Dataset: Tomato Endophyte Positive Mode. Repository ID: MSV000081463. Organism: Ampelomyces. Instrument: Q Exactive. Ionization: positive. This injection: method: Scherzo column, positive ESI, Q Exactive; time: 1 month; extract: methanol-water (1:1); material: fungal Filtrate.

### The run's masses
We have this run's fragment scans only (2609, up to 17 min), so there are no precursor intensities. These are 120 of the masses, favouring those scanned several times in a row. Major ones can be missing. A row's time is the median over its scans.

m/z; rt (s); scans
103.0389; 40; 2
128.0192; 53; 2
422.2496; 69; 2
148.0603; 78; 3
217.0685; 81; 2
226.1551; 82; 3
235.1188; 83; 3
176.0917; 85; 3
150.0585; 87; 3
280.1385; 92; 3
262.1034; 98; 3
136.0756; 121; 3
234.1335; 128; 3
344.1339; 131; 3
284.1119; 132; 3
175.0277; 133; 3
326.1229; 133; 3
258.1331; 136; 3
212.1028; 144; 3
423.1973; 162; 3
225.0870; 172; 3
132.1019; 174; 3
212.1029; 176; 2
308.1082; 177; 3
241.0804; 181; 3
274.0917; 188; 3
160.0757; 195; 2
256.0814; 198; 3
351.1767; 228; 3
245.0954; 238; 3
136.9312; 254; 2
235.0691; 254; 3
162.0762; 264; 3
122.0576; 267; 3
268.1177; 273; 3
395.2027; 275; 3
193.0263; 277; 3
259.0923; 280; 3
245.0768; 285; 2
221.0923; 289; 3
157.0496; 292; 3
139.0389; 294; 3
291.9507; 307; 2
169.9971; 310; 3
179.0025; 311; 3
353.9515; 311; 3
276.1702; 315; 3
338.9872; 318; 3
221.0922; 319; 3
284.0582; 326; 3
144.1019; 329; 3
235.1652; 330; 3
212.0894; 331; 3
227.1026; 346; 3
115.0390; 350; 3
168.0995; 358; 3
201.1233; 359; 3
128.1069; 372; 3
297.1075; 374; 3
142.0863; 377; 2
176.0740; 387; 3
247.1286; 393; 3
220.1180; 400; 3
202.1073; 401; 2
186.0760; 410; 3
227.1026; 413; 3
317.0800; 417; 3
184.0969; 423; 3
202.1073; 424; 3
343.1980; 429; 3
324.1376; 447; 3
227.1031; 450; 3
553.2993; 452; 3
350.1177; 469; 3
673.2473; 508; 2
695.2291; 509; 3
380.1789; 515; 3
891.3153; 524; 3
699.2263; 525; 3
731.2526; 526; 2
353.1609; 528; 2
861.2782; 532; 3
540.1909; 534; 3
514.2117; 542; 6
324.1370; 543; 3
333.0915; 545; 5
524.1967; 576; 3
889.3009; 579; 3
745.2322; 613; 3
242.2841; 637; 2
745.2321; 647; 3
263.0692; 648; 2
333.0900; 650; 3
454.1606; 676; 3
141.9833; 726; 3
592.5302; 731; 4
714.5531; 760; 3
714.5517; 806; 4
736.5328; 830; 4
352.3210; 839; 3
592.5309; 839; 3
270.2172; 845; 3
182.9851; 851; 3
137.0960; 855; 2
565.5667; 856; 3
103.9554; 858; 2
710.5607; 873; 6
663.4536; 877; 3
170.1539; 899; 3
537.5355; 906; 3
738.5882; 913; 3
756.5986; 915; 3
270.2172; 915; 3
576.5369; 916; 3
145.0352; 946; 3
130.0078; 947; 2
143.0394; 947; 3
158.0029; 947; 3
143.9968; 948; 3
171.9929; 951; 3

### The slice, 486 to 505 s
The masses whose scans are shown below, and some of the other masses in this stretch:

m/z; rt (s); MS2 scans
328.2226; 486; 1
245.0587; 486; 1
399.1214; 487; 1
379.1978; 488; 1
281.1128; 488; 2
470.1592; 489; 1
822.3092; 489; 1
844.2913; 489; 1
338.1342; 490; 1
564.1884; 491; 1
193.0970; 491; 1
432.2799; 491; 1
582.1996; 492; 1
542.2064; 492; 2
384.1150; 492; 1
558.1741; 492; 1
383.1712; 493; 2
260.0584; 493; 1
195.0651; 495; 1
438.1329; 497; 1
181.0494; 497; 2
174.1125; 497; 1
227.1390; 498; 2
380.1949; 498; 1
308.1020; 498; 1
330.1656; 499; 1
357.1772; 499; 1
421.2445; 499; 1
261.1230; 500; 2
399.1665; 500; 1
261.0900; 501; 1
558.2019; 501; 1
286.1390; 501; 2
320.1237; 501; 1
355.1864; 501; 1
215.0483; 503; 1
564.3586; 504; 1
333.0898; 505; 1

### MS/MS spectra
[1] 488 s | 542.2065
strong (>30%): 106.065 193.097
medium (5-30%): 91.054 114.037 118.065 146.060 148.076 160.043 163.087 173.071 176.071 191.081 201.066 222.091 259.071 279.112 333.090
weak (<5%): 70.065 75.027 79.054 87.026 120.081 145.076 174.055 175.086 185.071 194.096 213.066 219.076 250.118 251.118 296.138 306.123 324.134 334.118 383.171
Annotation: Likely formula C26H31N5O6S ([M+H]+, ion C26H32N5O6S+). Estimated probability 0.74.

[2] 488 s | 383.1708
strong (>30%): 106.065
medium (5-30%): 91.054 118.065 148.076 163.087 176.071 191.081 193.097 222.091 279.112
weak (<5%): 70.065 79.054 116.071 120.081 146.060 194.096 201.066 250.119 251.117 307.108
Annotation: Likely formula C20H22N4O4 ([M+H]+, ion C20H23N4O4+). Estimated probability 0.86.

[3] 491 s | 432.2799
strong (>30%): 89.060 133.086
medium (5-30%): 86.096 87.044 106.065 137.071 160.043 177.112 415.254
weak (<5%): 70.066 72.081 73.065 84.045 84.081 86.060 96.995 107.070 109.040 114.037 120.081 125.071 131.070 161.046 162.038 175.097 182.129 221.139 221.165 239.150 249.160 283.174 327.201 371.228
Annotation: Losses from the precursor: NH3 to 415.254. [M+NH4]+ of C18H38O10, probably Nonaethylene glycol, OCCOCCOCCOCCOCCOCCOCCOCCOCCO. Estimated probability 0.86. Class: Organooxygen compounds.
Chance of each structure for C18H38O10 [M+NH4]+:
Nonaethylene glycol, OCCOCCOCCOCCOCCOCCOCCOCCOCCO, p=86%
none of these, p=14%

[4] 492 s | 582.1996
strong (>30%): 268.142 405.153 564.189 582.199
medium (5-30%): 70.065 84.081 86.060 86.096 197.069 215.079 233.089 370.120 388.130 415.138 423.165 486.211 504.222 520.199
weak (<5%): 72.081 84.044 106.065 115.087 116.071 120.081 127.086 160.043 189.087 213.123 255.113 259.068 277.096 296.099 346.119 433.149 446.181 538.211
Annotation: Losses from the precursor: H2O to 564.189. Fragments with one fitting formula: 86.096 C5H12N+, 86.060 C4H8NO+, 84.081 C5H10N+, 70.065 C4H8N+.

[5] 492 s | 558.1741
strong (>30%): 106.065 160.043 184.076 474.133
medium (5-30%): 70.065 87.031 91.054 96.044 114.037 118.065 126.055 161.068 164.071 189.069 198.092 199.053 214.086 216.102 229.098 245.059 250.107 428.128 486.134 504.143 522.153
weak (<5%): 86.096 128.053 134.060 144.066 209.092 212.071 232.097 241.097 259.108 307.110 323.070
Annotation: Losses from the precursor: 3 H2O to 504.143. Fragments with one fitting formula: 126.055 C6H8NO2+, 106.065 C7H8N+, 96.044 C5H6NO+, 91.054 C7H7+, 70.065 C4H8N+.

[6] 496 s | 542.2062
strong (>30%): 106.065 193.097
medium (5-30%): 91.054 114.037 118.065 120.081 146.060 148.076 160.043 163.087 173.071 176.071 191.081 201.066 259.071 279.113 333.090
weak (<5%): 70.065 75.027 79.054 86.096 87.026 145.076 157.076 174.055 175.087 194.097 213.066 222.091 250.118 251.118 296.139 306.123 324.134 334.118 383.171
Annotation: Likely formula C26H31N5O6S ([M+H]+, ion C26H32N5O6S+). Estimated probability 0.74.

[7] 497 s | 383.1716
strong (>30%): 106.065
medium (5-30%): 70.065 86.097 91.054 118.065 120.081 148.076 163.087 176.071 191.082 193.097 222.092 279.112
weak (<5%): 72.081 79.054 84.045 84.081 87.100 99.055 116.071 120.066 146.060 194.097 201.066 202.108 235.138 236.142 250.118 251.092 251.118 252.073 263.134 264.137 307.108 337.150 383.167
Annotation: Likely formula C20H22N4O4 ([M+H]+, ion C20H23N4O4+). Estimated probability 0.84.

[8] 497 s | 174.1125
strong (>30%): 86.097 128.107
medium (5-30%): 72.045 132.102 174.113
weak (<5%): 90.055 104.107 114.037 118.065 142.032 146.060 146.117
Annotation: Losses from the precursor: C2H2O to 132.102, CH2O2 to 128.107. Tentatively N-acetyl-l-leucine, CC(=O)NC(CC(C)C)C(=O)O or a related isomer (C8H15NO3, [M+H]+). Estimated probability 0.62. Class: Carboxylic acids and derivatives.

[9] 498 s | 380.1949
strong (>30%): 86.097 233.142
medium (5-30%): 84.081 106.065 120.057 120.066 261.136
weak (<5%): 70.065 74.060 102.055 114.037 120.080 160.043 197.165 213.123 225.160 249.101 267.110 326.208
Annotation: Fragments with one fitting formula: 120.066 C4H10NO3+, 106.065 C7H8N+, 86.097 C5H12N+, 84.081 C5H10N+.

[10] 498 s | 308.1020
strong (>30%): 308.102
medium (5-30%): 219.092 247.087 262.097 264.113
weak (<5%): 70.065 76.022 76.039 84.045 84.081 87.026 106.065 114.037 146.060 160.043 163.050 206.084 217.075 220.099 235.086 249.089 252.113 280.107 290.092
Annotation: Losses from the precursor: H2O to 290.092, CO to 280.107, CO2 to 264.113, CH2O2 to 262.097. Best ion formula, uncertain: C17H14N3O3+. This scan alone may not settle the call. Estimated probability 0.79.

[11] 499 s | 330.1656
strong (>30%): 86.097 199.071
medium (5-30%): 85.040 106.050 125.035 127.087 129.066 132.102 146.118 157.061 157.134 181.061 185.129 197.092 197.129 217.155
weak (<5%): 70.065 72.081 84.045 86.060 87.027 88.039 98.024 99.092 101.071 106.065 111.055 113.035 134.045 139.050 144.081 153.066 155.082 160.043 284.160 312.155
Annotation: Losses from the precursor: C8H13NO5 to 127.087. Best ion formula, uncertain: C14H24N3O6+. Estimated probability 0.81.

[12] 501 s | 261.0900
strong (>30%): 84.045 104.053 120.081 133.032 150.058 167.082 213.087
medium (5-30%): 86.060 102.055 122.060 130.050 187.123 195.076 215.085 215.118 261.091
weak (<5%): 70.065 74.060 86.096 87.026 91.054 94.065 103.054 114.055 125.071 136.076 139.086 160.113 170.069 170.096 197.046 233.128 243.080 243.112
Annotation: Level 2: PyroGlu-Met | C10H16N2O4S | [M+H]+ | CSCCC(NC(=O)C1CCC(=O)N1)C(=O)O. Belongs to Organic acids and derivatives / Carboxylic acids and derivatives.

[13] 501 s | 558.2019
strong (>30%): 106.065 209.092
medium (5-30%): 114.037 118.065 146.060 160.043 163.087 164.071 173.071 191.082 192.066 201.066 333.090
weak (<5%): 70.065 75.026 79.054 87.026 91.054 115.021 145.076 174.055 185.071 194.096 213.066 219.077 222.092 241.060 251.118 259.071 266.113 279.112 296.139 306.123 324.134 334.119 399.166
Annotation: Likely formula C26H31N5O7S ([M+H]+, ion C26H32N5O7S+). Estimated probability 0.86.
Chance of each structure for C26H31N5O7S [M+H]+:
CC1(C)SC(C(NC(=O)C(N)c2ccccc2)C(=O)NC(C(=O)NCC(=O)O)c2ccccc2)NC1C(=O)O (in silico), p=20%
none of these, p=80%

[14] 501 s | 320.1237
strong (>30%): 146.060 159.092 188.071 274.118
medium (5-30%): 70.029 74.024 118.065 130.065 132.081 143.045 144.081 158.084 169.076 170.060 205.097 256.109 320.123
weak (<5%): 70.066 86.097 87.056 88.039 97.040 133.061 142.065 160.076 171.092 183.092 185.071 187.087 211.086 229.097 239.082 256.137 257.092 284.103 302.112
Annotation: Losses from the precursor: CH2O2 to 274.118. Tentatively NC(CC(=O)NC(Cc1c[nH]c2ccccc12)C(=O)O)C(=O)O or a related isomer (C15H17N3O5, [M+H]+). Estimated probability 0.52. Class: Carboxylic acids and derivatives.
Chance of each structure for C15H17N3O5 [M+H]+:
NC(CC(=O)NC(Cc1c[nH]c2ccccc12)C(=O)O)C(=O)O, p=40%
aspartyltryptophan, NC(CC(=O)O)C(=O)NC(Cc1c[nH]c2ccccc12)C(=O)O, p=21%
none of these, p=39%

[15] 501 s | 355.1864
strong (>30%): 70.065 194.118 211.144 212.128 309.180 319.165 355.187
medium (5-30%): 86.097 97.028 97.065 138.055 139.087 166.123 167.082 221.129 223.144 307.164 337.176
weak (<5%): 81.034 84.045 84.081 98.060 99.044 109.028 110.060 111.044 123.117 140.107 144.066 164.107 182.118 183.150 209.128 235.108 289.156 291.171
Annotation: Likely formula C17H26N2O6 ([M+H]+, ion C17H27N2O6+). Estimated probability 0.81.
Chance of each structure for C17H26N2O6 [M+H]+:
CC(C)CC1C(=O)N2CCCC2C2(O)OC(C(=O)O)(C(C)C)C(=O)N12, p=26%
none of these, p=74%

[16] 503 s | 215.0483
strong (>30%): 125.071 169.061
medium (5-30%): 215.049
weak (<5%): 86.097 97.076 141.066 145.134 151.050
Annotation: Best ion formula, uncertain: C8H11N2O3S+. Estimated probability 0.80.

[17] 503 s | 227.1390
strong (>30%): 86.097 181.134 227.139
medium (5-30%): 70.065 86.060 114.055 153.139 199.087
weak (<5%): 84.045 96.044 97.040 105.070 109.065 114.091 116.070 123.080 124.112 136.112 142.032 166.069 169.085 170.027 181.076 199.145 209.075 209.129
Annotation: Likely formula C11H18N2O3 ([M+H]+, ion C11H19N2O3+). Estimated probability 0.96.
Chance of each structure for C11H18N2O3 [M+H]+:
CC(C)CC1NC(=O)C2C(O)CCN2C1=O, p=27%
cyclo(L-Leu-L-4-Hyp), CC(C)CC1NC(=O)C2CC(O)CN2C1=O, p=12%
cyclo(2-Hydroxy-Pro-Leu), CC(C)CC1NC(=O)C2(O)CCCN2C1=O, p=9%
CCC(C)C1NC(=O)C2C(O)CCN2C1=O, p=6%
CC(C)CC1N=C(O)C2CCC(O)N2C1=O, p=6%
none of these, p=40%

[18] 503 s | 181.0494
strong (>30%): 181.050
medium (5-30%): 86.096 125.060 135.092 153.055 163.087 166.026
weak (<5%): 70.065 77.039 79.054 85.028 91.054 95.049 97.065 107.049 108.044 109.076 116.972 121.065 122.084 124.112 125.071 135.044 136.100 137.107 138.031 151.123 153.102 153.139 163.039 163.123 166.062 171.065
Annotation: Losses from the precursor: CO to 153.055, CH2O2 to 135.044, C2H2O3 to 107.049. Fragments with one fitting formula: 153.055 C8H9O3+, 125.060 C7H9O2+, 107.049 C7H7O+, 95.049 C6H7O+, 79.054 C6H7+.

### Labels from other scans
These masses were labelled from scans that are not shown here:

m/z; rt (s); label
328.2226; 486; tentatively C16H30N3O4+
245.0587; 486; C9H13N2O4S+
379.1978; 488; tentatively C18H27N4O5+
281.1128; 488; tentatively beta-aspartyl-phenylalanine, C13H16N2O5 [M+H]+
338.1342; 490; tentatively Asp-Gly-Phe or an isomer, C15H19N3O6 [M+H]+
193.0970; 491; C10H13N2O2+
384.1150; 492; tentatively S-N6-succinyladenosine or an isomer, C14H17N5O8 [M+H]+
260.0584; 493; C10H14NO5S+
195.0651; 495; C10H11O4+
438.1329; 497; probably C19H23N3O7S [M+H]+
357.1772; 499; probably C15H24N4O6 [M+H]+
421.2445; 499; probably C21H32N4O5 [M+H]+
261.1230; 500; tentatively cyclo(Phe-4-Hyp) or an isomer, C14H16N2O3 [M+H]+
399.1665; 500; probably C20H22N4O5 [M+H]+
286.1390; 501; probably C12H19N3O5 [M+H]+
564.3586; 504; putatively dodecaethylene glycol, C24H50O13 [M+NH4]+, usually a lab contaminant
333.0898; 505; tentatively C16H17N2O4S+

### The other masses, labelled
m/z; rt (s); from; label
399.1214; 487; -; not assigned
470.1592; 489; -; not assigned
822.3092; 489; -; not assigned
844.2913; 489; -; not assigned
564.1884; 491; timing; probably [M+Na]+ of the molecule that gives 542.2064 (C26H31N5O6S)
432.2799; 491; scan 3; likely Nonaethylene glycol, C18H38O10 [M+NH4]+, usually a lab contaminant
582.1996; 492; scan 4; not assigned
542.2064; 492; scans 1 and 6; probably C26H31N5O6S [M+H]+
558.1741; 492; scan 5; not assigned
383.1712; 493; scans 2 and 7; probably C20H22N4O4 [M+H]+
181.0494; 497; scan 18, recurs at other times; not assigned (perhaps background, or a peak's tail)
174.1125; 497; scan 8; tentatively N-acetyl-l-leucine or an isomer, C8H15NO3 [M+H]+
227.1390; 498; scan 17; probably C11H18N2O3 [M+H]+
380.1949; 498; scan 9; not assigned
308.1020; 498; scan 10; tentatively C17H14N3O3+
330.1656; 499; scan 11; tentatively C14H24N3O6+
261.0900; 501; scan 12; putatively PyroGlu-Met, C10H16N2O4S [M+H]+
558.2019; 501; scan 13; probably C26H31N5O7S [M+H]+
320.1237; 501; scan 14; tentatively NC(CC(=O)NC(Cc1c[nH]c2ccccc12)C(=O)O)C(=O)O or an isomer, C15H17N3O5 [M+H]+
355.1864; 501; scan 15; probably C17H26N2O6 [M+H]+
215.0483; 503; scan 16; tentatively C8H11N2O3S+

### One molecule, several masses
- At 492 s, 2 masses probably come from one molecule, C26H31N5O6S: 542.2064 [M+H]+ and 564.1884 [M+Na]+.